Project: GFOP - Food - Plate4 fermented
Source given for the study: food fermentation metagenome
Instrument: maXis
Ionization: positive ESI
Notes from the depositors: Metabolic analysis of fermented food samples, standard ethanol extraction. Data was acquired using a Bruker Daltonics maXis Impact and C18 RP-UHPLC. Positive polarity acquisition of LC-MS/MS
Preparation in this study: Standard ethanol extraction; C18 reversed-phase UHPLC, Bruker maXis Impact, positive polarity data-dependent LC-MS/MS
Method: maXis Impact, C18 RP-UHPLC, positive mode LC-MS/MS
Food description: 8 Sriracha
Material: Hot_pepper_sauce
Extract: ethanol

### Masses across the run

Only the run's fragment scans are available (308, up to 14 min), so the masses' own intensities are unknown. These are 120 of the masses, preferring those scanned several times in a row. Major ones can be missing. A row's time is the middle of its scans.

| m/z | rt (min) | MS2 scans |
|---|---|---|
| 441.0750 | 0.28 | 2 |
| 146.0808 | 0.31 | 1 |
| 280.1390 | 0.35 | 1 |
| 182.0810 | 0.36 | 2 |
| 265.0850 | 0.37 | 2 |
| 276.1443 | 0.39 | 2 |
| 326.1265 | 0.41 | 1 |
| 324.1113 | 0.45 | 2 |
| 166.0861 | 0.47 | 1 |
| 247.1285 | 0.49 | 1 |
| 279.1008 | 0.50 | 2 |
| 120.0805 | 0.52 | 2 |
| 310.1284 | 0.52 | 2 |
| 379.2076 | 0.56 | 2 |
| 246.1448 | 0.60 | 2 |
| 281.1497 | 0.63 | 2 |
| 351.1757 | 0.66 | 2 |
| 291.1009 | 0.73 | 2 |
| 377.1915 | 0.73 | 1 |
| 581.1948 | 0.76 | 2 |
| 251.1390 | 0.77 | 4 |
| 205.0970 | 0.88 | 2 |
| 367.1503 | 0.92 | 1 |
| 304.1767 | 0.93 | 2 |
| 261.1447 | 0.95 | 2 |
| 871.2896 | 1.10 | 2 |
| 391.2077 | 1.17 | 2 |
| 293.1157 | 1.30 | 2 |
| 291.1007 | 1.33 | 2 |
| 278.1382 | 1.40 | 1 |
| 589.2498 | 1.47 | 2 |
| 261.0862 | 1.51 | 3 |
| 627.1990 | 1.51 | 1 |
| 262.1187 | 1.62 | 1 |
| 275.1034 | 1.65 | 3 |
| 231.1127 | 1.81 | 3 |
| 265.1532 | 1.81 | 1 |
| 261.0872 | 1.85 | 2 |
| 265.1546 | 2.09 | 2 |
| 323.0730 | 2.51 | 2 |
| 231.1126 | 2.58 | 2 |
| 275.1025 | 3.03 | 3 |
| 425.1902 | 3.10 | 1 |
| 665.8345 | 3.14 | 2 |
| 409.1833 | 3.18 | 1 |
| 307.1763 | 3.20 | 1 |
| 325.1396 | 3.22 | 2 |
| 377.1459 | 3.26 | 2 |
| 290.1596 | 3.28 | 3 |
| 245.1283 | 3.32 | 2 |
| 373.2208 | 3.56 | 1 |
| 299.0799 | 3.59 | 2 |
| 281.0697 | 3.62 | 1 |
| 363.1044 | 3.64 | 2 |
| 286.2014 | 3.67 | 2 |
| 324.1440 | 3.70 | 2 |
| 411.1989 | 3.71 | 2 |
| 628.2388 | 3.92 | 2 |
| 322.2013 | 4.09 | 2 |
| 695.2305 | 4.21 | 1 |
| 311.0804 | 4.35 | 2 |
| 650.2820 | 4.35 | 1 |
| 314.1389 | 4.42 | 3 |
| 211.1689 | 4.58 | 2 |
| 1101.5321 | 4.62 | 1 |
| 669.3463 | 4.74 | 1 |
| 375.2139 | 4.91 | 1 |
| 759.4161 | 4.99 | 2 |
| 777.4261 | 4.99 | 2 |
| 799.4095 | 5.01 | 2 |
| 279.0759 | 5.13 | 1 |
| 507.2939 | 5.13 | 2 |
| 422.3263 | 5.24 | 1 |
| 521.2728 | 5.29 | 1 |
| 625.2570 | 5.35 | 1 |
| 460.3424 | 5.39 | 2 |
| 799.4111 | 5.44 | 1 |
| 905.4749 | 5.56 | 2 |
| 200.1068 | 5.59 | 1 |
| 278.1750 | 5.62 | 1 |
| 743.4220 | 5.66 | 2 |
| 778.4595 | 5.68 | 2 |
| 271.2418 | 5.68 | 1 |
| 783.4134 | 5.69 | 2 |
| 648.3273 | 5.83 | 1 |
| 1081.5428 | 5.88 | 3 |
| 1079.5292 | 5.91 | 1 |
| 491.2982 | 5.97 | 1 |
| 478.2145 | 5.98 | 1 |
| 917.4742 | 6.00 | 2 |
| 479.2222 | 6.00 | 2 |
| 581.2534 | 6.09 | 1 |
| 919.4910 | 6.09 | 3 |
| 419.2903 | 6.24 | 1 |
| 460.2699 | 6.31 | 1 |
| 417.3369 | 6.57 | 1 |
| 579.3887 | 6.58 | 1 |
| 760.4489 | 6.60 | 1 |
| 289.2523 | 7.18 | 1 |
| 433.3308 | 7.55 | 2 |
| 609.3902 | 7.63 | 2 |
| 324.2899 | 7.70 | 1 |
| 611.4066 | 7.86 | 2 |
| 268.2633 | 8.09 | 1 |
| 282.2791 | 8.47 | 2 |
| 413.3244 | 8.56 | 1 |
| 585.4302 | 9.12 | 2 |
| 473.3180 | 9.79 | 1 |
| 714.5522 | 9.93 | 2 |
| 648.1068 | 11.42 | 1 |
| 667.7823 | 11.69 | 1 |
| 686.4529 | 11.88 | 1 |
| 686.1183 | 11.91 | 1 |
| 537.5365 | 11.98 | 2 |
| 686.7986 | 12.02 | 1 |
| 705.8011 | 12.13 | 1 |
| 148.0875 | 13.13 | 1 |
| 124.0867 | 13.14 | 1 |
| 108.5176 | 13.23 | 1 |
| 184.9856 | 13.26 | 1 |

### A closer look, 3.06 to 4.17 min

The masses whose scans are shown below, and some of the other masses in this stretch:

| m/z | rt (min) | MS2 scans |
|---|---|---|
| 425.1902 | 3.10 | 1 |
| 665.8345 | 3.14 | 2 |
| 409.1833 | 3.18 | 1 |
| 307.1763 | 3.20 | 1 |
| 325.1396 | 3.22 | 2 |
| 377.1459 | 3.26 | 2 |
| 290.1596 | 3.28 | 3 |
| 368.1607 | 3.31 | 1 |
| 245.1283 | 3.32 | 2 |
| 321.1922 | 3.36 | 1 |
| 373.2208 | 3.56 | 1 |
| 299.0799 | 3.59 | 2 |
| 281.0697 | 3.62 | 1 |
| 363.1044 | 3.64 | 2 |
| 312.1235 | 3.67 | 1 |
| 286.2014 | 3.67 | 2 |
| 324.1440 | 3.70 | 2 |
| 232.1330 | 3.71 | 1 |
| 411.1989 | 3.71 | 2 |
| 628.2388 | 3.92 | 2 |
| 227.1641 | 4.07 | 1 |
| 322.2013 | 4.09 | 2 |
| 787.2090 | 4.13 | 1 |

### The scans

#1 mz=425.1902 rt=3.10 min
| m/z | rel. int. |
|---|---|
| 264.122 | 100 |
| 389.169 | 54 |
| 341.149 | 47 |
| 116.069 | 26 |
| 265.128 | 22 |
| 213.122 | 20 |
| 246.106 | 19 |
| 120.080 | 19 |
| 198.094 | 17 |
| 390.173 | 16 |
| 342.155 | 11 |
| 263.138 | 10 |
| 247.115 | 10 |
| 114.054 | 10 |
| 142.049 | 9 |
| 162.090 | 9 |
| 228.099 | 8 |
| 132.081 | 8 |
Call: Ion C20H29N2O8+, likely [M+H]+ of C20H28N2O8; structure open. Likely class: Carboxylic acids and derivatives.
Candidates for C20H28N2O8 [M+H]+, with the chance of each: O=C(CNC(Cc1ccccc1)C(=O)N1CCCC1C(=O)O)C(O)C(O)C(O)CO (in silico): 0.19; O=C(O)C1CCCN1C(=O)C(Cc1ccccc1)NCC1(O)OC(CO)C(O)C1O (in silico): 0.04; none of these: 0.77
Peaks: 389.169 C20H25N2O6+ (2 H2O lost); 341.149 C19H21N2O4+; 264.122 C14H18NO4+ (C6H11NO4 lost); 263.138 C14H19N2O3+ (C6H10O5 lost); 213.122 C10H17N2O3+; 142.049 C6H8NO3+; 132.081 C9H10N+; 120.080 C8H10N+; 114.054 C5H8NO2+

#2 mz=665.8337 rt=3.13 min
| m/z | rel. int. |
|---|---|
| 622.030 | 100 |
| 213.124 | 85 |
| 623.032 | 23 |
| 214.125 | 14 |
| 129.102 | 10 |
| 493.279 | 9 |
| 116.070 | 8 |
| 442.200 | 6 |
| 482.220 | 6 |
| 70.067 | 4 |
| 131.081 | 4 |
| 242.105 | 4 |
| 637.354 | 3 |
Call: Low-mass fragments fit 129.102 C6H13N2O+, 116.070 C5H10NO2+. Formula: undetermined. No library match.

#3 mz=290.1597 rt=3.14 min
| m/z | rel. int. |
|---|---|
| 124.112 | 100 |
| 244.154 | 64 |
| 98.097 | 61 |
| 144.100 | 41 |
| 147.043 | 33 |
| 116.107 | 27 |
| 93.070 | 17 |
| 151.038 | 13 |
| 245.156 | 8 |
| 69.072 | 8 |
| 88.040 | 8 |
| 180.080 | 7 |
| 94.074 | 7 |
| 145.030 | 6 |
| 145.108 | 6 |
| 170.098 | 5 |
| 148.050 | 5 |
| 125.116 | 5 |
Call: Composition C13H24NO6+; not identified further.
Peaks: 244.154 C12H22NO4+ (CH2O2 lost); 151.038 C8H7O3+; 147.043 C9H7O2+; 124.112 C8H14N+ (C5H10O6 lost); 116.107 C6H14NO+ (C7H10O5 lost); 98.097 C6H12N+ (C7H12O6 lost); 93.070 C7H9+ (C6H15NO6 lost); 88.040 C3H6NO2+

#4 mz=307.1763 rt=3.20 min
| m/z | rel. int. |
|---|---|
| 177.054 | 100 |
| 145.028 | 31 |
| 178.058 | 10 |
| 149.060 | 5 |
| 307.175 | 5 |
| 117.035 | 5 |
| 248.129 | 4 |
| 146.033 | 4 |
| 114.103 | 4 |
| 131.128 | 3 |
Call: Level 2: Feruloyl agmatine | C15H22N4O3 | [M+H]+ | COc1cc(C=CC(=O)NCCCCN=C(N)N)ccc1O. Belongs to Cinnamic acids and derivatives.
Peaks: 307.175 C15H23N4O3+ (precursor); 248.129 C14H18NO3+ (piece *CCCCNC(=O)C=Cc1ccc(O)c(OC)c1); 177.054 C10H9O3+ feruloyl acylium; 149.060 C9H9O2+ (piece *C=Cc1ccc(O)c(OC)c1); 145.028 C9H5O2+ (C6H18N4O lost); 131.128 C5H15N4+ (piece *NCCCCN=C(N)N); 114.103 C5H12N3+ (piece *CCCCN=C(N)N)

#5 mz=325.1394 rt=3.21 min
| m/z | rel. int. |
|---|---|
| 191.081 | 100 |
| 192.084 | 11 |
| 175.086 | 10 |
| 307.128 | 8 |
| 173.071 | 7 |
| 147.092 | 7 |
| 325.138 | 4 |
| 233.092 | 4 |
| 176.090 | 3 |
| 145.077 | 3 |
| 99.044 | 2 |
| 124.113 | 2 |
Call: [M+H]+ of C15H20N2O6, probably Quinoxalinedione + 2Methyl +, Cc1cc2[nH]c(=O)c(=O)n(CC(O)C(O)C(O)CO)c2cc1C. Likely class: Diazanaphthalenes.
Candidates for C15H20N2O6 [M+H]+, with the chance of each: Quinoxalinedione + 2Methyl +, Cc1cc2[nH]c(=O)c(=O)n(CC(O)C(O)C(O)CO)c2cc1C: 0.79; Cc1cc2[nH]c(=O)c(=O)[nH]c2c(CC(O)C(O)C(O)CO)c1C: 0.05; none of these: 0.16
Peaks: 325.138 C15H21N2O6+ (precursor); 307.128 C15H19N2O5+ (H2O lost); 191.081 C10H11N2O2+ (piece *n1c(=O)c(=O)[nH]c2cc(C)c(C)cc21); 175.086 C10H11N2O+ (C5H10O5 lost); 173.071 C10H9N2O+ (C5H12O5 lost); 147.092 C9H11N2+ (C6H10O6 lost)

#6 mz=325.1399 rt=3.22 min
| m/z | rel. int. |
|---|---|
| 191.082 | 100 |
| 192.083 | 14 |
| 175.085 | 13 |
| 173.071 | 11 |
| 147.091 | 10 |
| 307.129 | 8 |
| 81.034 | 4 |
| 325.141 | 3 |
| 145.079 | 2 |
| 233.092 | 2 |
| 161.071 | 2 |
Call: [M+H]+ of C15H20N2O6, probably Quinoxalinedione + 2Methyl +, Cc1cc2[nH]c(=O)c(=O)n(CC(O)C(O)C(O)CO)c2cc1C. Likely class: Diazanaphthalenes.
Candidates for C15H20N2O6 [M+H]+, with the chance of each: Quinoxalinedione + 2Methyl +, Cc1cc2[nH]c(=O)c(=O)n(CC(O)C(O)C(O)CO)c2cc1C: 0.79; Cc1cc2[nH]c(=O)c(=O)[nH]c2c(CC(O)C(O)C(O)CO)c1C: 0.05; none of these: 0.16
Peaks: 325.141 C15H21N2O6+ (precursor); 307.129 C15H19N2O5+ (H2O lost); 191.082 C10H11N2O2+ (piece *n1c(=O)c(=O)[nH]c2cc(C)c(C)cc21); 173.071 C10H9N2O+ (C5H12O5 lost); 147.091 C9H11N2+ (C6H10O6 lost)

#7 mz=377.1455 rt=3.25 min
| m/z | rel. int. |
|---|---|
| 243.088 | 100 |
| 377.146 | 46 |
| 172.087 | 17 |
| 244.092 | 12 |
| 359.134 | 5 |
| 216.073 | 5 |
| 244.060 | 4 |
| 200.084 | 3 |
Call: Riboflavin, Cc1cc2nc3c(=O)[nH]c(=O)nc-3n(CC(O)C(O)C(O)CO)c2cc1C; C17H20N4O6, [M+H]+. No standard was run. Likely class: Pteridines and derivatives.
Candidates for C17H20N4O6 [M+H]+, with the chance of each: Riboflavin, Cc1cc2nc3c(=O)[nH]c(=O)nc-3n(CC(O)C(O)C(O)CO)c2cc1C: 0.95; none of these: 0.05
Peaks: 377.146 C17H21N4O6+ (precursor); 359.134 C17H19N4O5+ (H2O lost); 244.060 C13H10NO4+ (C4H11N3O2 lost); 243.088 C14H13NO3+•; 172.087 C10H10N3+

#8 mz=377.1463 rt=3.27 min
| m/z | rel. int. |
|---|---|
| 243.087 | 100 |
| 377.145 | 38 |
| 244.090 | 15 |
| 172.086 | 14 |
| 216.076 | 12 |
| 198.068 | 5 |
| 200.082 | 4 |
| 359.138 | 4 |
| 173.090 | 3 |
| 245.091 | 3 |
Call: Riboflavin, Cc1cc2nc3c(=O)[nH]c(=O)nc-3n(CC(O)C(O)C(O)CO)c2cc1C; C17H20N4O6, [M+H]+. No standard was run.
Candidates for C17H20N4O6 [M+H]+, with the chance of each: Riboflavin, Cc1cc2nc3c(=O)[nH]c(=O)nc-3n(CC(O)C(O)C(O)CO)c2cc1C: 0.95; none of these: 0.05
Peaks: 377.145 C17H21N4O6+ (precursor); 243.087 C12H11N4O2+ (piece *n1c2nc(=O)[nH]c(=O)c-2nc2cc(C)c(C)cc21); 216.076 C11H10N3O2+ (C6H11NO4 lost); 200.082 C11H10N3O+ (C6H11NO5 lost); 172.086 C10H10N3+

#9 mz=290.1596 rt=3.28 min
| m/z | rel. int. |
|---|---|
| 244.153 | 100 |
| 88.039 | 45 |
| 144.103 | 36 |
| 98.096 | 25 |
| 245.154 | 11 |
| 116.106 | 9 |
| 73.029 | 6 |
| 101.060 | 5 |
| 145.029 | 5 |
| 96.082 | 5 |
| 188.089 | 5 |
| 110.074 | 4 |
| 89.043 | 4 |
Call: Composition C13H24NO6+; not identified further. This scan alone may not settle the call.

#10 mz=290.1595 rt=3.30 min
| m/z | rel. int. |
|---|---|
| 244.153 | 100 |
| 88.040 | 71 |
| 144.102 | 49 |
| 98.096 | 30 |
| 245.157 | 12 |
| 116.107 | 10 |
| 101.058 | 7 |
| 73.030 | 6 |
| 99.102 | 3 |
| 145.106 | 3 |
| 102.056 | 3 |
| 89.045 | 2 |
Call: Ion C13H24NO6+, likely [M+H]+ of C13H23NO6; structure open. Likely class: Carboxylic acids and derivatives.
Peaks: 244.153 C12H22NO4+ (CH2O2 lost); 144.102 C7H14NO2+ (C6H10O4 lost); 116.107 C6H14NO+ (C7H10O5 lost); 98.096 C6H12N+ (C7H12O6 lost); 88.040 C3H6NO2+

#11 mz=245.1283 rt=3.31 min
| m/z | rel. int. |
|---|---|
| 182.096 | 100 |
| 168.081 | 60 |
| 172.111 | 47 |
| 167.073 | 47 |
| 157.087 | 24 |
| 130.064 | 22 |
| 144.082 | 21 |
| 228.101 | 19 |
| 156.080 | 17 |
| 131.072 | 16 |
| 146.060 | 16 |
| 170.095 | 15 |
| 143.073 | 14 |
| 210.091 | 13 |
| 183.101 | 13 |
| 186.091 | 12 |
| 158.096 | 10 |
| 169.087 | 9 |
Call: Ion C14H17N2O2+, likely [M+H]+ of C14H16N2O2; structure open.
Candidates for C14H16N2O2 [M+H]+, with the chance of each: CC1(C)NC(C(=O)O)Cc2c1[nH]c1ccccc21: 0.19; CCC1NC(C(=O)O)Cc2c1[nH]c1ccccc21: 0.18; none of these: 0.63
Peaks: 228.101 C14H14NO2+ (NH3 lost); 210.091 C14H12NO+ (H2O + NH3 lost); 186.091 C12H12NO+ (C2H5NO lost); 182.096 C13H12N+ (CH5NO2 lost); 172.111 C12H14N+ (C2H3NO2 lost); 168.081 C12H10N+ (C2H7NO2 lost); 167.073 C12H9N+•; 158.096 C11H12N+ (C3H5NO2 lost); 157.087 C11H11N+•; 156.080 C11H10N+ (C3H7NO2 lost); 146.060 C9H8NO+ (C5H9NO lost); 143.073 C10H9N+•; 130.064 C9H8N+ (C5H9NO2 lost)

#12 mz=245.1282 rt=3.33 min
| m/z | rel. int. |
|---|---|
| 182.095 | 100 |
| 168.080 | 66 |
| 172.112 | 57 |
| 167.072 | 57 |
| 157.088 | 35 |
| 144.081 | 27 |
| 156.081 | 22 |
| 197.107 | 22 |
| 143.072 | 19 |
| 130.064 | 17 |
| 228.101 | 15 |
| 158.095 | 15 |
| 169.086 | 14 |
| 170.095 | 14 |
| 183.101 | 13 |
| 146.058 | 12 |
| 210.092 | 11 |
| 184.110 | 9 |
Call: Ion C14H17N2O2+, likely [M+H]+ of C14H16N2O2; structure open.
Candidates for C14H16N2O2 [M+H]+, with the chance of each: CC1(C)NC(C(=O)O)Cc2c1[nH]c1ccccc21: 0.19; CCC1NC(C(=O)O)Cc2c1[nH]c1ccccc21: 0.18; none of these: 0.63
Peaks: 228.101 C14H14NO2+ (NH3 lost); 210.092 C14H12NO+ (H2O + NH3 lost); 197.107 C13H13N2+ (CH4O2 lost); 182.095 C13H12N+ (CH5NO2 lost); 172.112 C12H14N+ (C2H3NO2 lost); 168.080 C12H10N+ (C2H7NO2 lost); 167.072 C12H9N+•; 158.095 C11H12N+ (C3H5NO2 lost); 157.088 C11H11N+•; 156.081 C11H10N+ (C3H7NO2 lost); 144.081 C10H10N+ (C4H7NO2 lost); 143.072 C10H9N+•; 130.064 C9H8N+ (C5H9NO2 lost)

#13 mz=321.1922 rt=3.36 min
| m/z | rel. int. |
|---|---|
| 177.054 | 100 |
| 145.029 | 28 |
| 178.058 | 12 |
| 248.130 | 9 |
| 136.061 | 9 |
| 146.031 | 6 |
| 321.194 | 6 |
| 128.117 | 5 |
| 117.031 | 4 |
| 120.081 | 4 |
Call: Ion C16H25N4O3+, likely [M+H]+ of C16H24N4O3; structure open.
Candidates for C16H24N4O3 [M+H]+, with the chance of each: CN=C(N)NCCCCNC(=O)C=Cc1ccc(O)c(OC)c1 (in silico): 0.20; none of these: 0.80
Peaks: 321.194 C16H25N4O3+ (precursor); 177.054 C10H9O3+ (C6H16N4 lost); 145.029 C9H5O2+ (C7H20N4O lost)

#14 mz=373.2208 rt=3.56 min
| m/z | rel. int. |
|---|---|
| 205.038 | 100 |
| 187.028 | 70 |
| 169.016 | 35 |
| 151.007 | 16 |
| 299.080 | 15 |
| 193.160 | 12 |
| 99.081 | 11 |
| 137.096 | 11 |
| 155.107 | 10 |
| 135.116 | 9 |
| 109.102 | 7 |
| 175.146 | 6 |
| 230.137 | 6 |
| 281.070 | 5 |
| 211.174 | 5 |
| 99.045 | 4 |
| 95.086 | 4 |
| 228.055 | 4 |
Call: Low-mass fragments fit 155.107 C9H15O2+, 137.096 C9H13O+. Formula: undetermined. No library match.

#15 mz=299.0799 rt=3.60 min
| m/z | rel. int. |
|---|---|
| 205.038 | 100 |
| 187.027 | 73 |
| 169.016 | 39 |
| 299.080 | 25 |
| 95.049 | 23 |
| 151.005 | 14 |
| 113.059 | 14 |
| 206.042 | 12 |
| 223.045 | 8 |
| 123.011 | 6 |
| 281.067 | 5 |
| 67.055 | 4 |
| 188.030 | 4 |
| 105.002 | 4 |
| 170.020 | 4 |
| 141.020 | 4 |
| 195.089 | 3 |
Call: Likely calcium adduct ion: CaC12H19O6+.

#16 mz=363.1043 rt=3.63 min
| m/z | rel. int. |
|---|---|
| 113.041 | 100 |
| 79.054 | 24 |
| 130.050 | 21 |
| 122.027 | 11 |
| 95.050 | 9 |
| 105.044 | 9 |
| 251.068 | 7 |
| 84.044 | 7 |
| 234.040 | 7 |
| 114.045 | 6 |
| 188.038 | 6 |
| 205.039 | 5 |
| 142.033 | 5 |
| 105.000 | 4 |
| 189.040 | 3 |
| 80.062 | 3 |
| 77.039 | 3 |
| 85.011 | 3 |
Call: Ion C14H23N2O5S2+, likely [M+H]+ of C14H22N2O5S2; structure open. Likely class: Carboxylic acids and derivatives.
Candidates for C14H22N2O5S2 [M+H]+, with the chance of each: O=C(CCC(NCC=CC=CCS)C(=O)O)NC(CS)C(=O)O (in silico): 0.20; none of these: 0.80
Peaks: 251.068 C8H15N2O5S+ (C6H8S lost); 234.040 C12H12NS2+; 188.038 C7H10NO3S+ (C7H13NO2S lost); 142.033 C6H8NOS+; 130.050 C5H8NO3+; 122.027 C3H8NO2S+; 113.041 C6H9S+; 105.044 C6H5N2+; 105.000 C3H5O2S+; 95.050 C6H7O+; 84.044 C4H6NO+; 79.054 C6H7+

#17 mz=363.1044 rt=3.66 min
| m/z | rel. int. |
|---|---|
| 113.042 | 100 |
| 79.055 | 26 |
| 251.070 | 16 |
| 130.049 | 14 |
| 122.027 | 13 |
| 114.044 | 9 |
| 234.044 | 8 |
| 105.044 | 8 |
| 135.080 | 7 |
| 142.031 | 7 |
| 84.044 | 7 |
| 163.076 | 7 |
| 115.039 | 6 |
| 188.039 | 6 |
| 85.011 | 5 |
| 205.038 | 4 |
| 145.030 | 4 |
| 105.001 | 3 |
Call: Ion C14H23N2O5S2+, likely [M+H]+ of C14H22N2O5S2; structure open. Likely class: Carboxylic acids and derivatives.
Candidates for C14H22N2O5S2 [M+H]+, with the chance of each: O=C(CCC(NCC=CC=CCS)C(=O)O)NC(CS)C(=O)O (in silico): 0.20; none of these: 0.80
Peaks: 251.070 C8H15N2O5S+ (C6H8S lost); 163.076 C10H11O2+; 142.031 C6H8NOS+; 135.080 C9H11O+; 130.049 C5H8NO3+; 122.027 C3H8NO2S+; 115.039 C5H7O3+; 113.042 C6H9S+; 105.044 C6H5N2+; 85.011 C4H5S+; 84.044 C4H6NO+

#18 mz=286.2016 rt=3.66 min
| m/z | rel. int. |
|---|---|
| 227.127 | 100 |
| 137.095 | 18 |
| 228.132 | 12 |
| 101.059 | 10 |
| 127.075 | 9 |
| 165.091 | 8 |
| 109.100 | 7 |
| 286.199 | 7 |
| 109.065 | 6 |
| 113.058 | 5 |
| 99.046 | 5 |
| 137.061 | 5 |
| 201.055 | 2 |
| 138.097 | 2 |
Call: Mass differences fit C3H9N to 227.127. Low-mass fragments fit 109.065 C7H9O+. Tentative formulas, best first: C15H28NO4+, score 0.26. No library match.

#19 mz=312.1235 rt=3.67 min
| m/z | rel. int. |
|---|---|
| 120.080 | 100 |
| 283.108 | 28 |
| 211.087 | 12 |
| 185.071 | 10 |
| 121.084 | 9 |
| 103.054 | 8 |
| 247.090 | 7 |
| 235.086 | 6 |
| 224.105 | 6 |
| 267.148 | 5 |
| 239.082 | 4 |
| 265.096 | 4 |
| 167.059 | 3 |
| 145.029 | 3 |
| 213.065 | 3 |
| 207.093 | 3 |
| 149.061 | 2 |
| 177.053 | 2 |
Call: Low-mass fragments fit 120.080 C8H10N+, 103.054 C8H7+. Commonly read as 120.080 (phenylalanine immonium), though other structures fit. Formula: undetermined. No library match.

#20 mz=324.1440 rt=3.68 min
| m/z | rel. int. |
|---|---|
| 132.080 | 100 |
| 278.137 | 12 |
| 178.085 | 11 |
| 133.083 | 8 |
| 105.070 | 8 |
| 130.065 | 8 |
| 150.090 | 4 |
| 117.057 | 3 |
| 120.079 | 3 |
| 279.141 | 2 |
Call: Ion C16H22NO6+, likely [M+H]+ of C16H21NO6; structure open. Likely class: Carboxylic acids and derivatives.
Peaks: 178.085 C10H12NO2+ (C6H10O4 lost); 132.080 C9H10N+ (C7H12O6 lost); 130.065 C9H8N+ (C7H14O6 lost); 105.070 C8H9+

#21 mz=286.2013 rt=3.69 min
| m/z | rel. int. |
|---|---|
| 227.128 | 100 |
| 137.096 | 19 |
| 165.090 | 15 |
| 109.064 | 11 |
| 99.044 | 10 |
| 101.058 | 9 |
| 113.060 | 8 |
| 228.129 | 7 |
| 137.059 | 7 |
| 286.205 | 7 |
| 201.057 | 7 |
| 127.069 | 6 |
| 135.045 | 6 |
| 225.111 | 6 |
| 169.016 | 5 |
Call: Composition C15H28NO4+; not identified further.

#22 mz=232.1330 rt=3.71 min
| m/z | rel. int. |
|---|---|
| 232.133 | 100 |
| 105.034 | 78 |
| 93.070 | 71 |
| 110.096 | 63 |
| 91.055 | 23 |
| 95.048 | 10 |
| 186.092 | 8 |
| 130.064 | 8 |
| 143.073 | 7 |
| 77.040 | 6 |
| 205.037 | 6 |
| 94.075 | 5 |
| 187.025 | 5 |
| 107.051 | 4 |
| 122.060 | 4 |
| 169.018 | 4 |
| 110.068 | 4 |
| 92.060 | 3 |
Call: [M+H]+ of C14H17NO2; best candidate, uncertain: [(1R,5S)-8-azabicyclo[3.2.1]octan-3-yl] benzoate, O=C(OC1CC2CCC(C1)N2)c1ccccc1.
Candidates for C14H17NO2 [M+H]+, with the chance of each: [(1R,5S)-8-azabicyclo[3.2.1]octan-3-yl] benzoate, O=C(OC1CC2CCC(C1)N2)c1ccccc1: 0.68; none of these: 0.32
Peaks: 232.133 C14H18NO2+ (precursor); 130.064 C9H8N+ (C5H10O2 lost); 122.060 C7H8NO+ (C7H10O lost); 110.096 C7H12N+ (C7H6O2 lost); 105.034 C7H5O+ (C7H13NO lost); 95.048 C6H7O+ (C8H11NO lost); 93.070 C7H9+ (C7H9NO2 lost); 91.055 C7H7+ (C7H11NO2 lost)

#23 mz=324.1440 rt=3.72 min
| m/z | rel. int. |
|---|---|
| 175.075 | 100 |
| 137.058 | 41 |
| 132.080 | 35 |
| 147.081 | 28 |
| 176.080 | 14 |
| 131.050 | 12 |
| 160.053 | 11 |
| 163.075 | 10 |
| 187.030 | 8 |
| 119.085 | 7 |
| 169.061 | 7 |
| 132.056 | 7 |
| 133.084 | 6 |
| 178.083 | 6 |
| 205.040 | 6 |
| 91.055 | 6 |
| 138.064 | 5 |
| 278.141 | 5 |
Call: Composition C16H22NO6+; not identified further.
Peaks: 175.075 C11H11O2+ (C5H11NO4 lost); 163.075 C10H11O2+ (C6H11NO4 lost); 147.081 C10H11O+ (C6H11NO5 lost); 132.080 C9H10N+ (C7H12O6 lost); 131.050 C9H7O+ (C7H15NO5 lost); 119.085 C9H11+

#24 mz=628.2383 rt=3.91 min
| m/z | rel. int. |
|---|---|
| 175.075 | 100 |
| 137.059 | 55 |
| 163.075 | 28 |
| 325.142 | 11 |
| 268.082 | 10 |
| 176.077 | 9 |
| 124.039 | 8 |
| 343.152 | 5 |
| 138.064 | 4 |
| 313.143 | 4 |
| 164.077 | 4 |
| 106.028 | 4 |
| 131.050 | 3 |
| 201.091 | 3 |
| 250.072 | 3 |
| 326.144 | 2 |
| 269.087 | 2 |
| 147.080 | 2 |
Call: Composition C32H38NO12+; not identified further.
Peaks: 325.142 C20H21O4+; 268.082 C12H14NO6+; 175.075 C11H11O2+; 163.075 C10H11O2+; 137.059 C8H9O2+; 124.039 C6H6NO2+

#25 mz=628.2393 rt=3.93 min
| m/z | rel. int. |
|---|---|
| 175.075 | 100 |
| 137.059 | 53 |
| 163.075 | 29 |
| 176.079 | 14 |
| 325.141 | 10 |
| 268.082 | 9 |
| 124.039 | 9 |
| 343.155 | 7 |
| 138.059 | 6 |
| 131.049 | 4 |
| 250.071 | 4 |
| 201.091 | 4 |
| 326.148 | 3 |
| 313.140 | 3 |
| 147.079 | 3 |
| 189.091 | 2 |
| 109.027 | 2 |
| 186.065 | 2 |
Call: Composition C32H38NO12+; not identified further.
Peaks: 268.082 C12H14NO6+; 250.071 C12H12NO5+; 175.075 C11H11O2+; 163.075 C10H11O2+; 137.059 C8H9O2+; 131.049 C9H7O+; 124.039 C6H6NO2+

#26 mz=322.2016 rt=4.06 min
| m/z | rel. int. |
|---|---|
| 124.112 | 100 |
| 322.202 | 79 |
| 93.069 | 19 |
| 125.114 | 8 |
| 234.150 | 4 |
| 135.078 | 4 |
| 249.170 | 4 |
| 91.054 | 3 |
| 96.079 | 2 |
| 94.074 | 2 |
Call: Ion C18H28NO4+, likely [M+H]+ of C18H27NO4; structure open.
Peaks: 322.202 C18H28NO4+ (precursor); 124.112 C8H14N+ (C10H14O4 lost); 93.069 C7H9+

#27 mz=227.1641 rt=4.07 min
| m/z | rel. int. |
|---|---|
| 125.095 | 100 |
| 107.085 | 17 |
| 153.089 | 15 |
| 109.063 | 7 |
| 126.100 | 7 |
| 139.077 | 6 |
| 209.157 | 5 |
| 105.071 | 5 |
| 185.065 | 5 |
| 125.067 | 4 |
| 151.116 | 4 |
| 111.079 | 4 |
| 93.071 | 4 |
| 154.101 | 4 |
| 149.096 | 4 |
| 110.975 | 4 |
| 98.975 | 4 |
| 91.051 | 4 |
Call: Ion formula probably C13H23O3+. Another ion of the same compound would help confirm this.
Peaks: 125.095 C8H13O+ (C5H10O2 lost); 107.085 C8H11+ (C5H12O3 lost); 105.071 C8H9+; 93.071 C7H9+ (C6H14O3 lost)

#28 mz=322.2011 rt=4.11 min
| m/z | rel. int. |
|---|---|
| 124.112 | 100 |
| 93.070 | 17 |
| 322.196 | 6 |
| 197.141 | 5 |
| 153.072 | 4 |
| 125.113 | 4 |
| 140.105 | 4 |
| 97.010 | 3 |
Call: Ion C18H28NO4+, likely [M+H]+ of C18H27NO4; structure open.
Peaks: 124.112 C8H14N+ (C10H14O4 lost); 93.070 C7H9+

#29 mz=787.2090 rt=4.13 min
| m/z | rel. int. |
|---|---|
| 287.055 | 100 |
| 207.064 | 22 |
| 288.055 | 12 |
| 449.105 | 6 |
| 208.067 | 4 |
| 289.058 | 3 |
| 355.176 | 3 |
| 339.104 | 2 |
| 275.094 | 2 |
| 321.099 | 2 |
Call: Composition C37H39O19+; not identified further. Likely class: Flavonoids.
Candidates for C37H38O19 [M+H]+, with the chance of each: COc1cc(C=CC(=O)OCC2(O)COC(OC3C(Oc4cc(O)c5c(=O)cc(-c6ccc(O)c(O)c6)oc5c4)OC(CO)C(O)C3O)C2O)cc(OC)c1O: 0.21; none of these: 0.79
Peaks: 287.055 C15H11O6+; 207.064 C11H11O4+

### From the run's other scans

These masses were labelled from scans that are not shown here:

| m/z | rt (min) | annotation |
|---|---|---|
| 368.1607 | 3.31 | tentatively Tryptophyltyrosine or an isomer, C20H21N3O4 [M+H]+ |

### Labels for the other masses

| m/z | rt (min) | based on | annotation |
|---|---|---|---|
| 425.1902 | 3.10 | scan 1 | probably C20H28N2O8 [M+H]+ |
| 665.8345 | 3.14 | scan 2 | unassigned |
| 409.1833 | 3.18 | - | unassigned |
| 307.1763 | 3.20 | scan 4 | putatively Feruloyl agmatine, C15H22N4O3 [M+H]+ |
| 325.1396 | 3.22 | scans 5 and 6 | likely Quinoxalinedione + 2Methyl +, C15H20N2O6 [M+H]+ |
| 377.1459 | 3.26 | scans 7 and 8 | Riboflavin, C17H20N4O6 [M+H]+ |
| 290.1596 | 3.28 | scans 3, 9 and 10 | probably C13H23NO6 [M+H]+ |
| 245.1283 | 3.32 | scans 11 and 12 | probably C14H16N2O2 [M+H]+ |
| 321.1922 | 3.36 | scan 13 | probably C16H24N4O3 [M+H]+ |
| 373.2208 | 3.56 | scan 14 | unassigned |
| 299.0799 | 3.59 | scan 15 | probably a calcium adduct ion |
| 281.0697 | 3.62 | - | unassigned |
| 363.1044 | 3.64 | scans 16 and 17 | probably C14H22N2O5S2 [M+H]+ |
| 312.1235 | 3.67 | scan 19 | unassigned |
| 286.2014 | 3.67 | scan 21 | probably C15H28NO4+ |
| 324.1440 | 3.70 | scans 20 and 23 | probably C16H21NO6 [M+H]+ |
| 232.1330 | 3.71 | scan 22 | tentatively [(1R,5S)-8-azabicyclo[3.2.1]octan-3-yl] benzoate, C14H17NO2 [M+H]+ |
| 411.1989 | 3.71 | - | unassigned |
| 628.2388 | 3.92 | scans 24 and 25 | C32H38NO12+ |
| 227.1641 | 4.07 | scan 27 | tentatively C13H23O3+ |
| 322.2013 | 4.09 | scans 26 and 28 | probably C18H27NO4 [M+H]+ |
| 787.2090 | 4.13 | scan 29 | C37H39O19+ |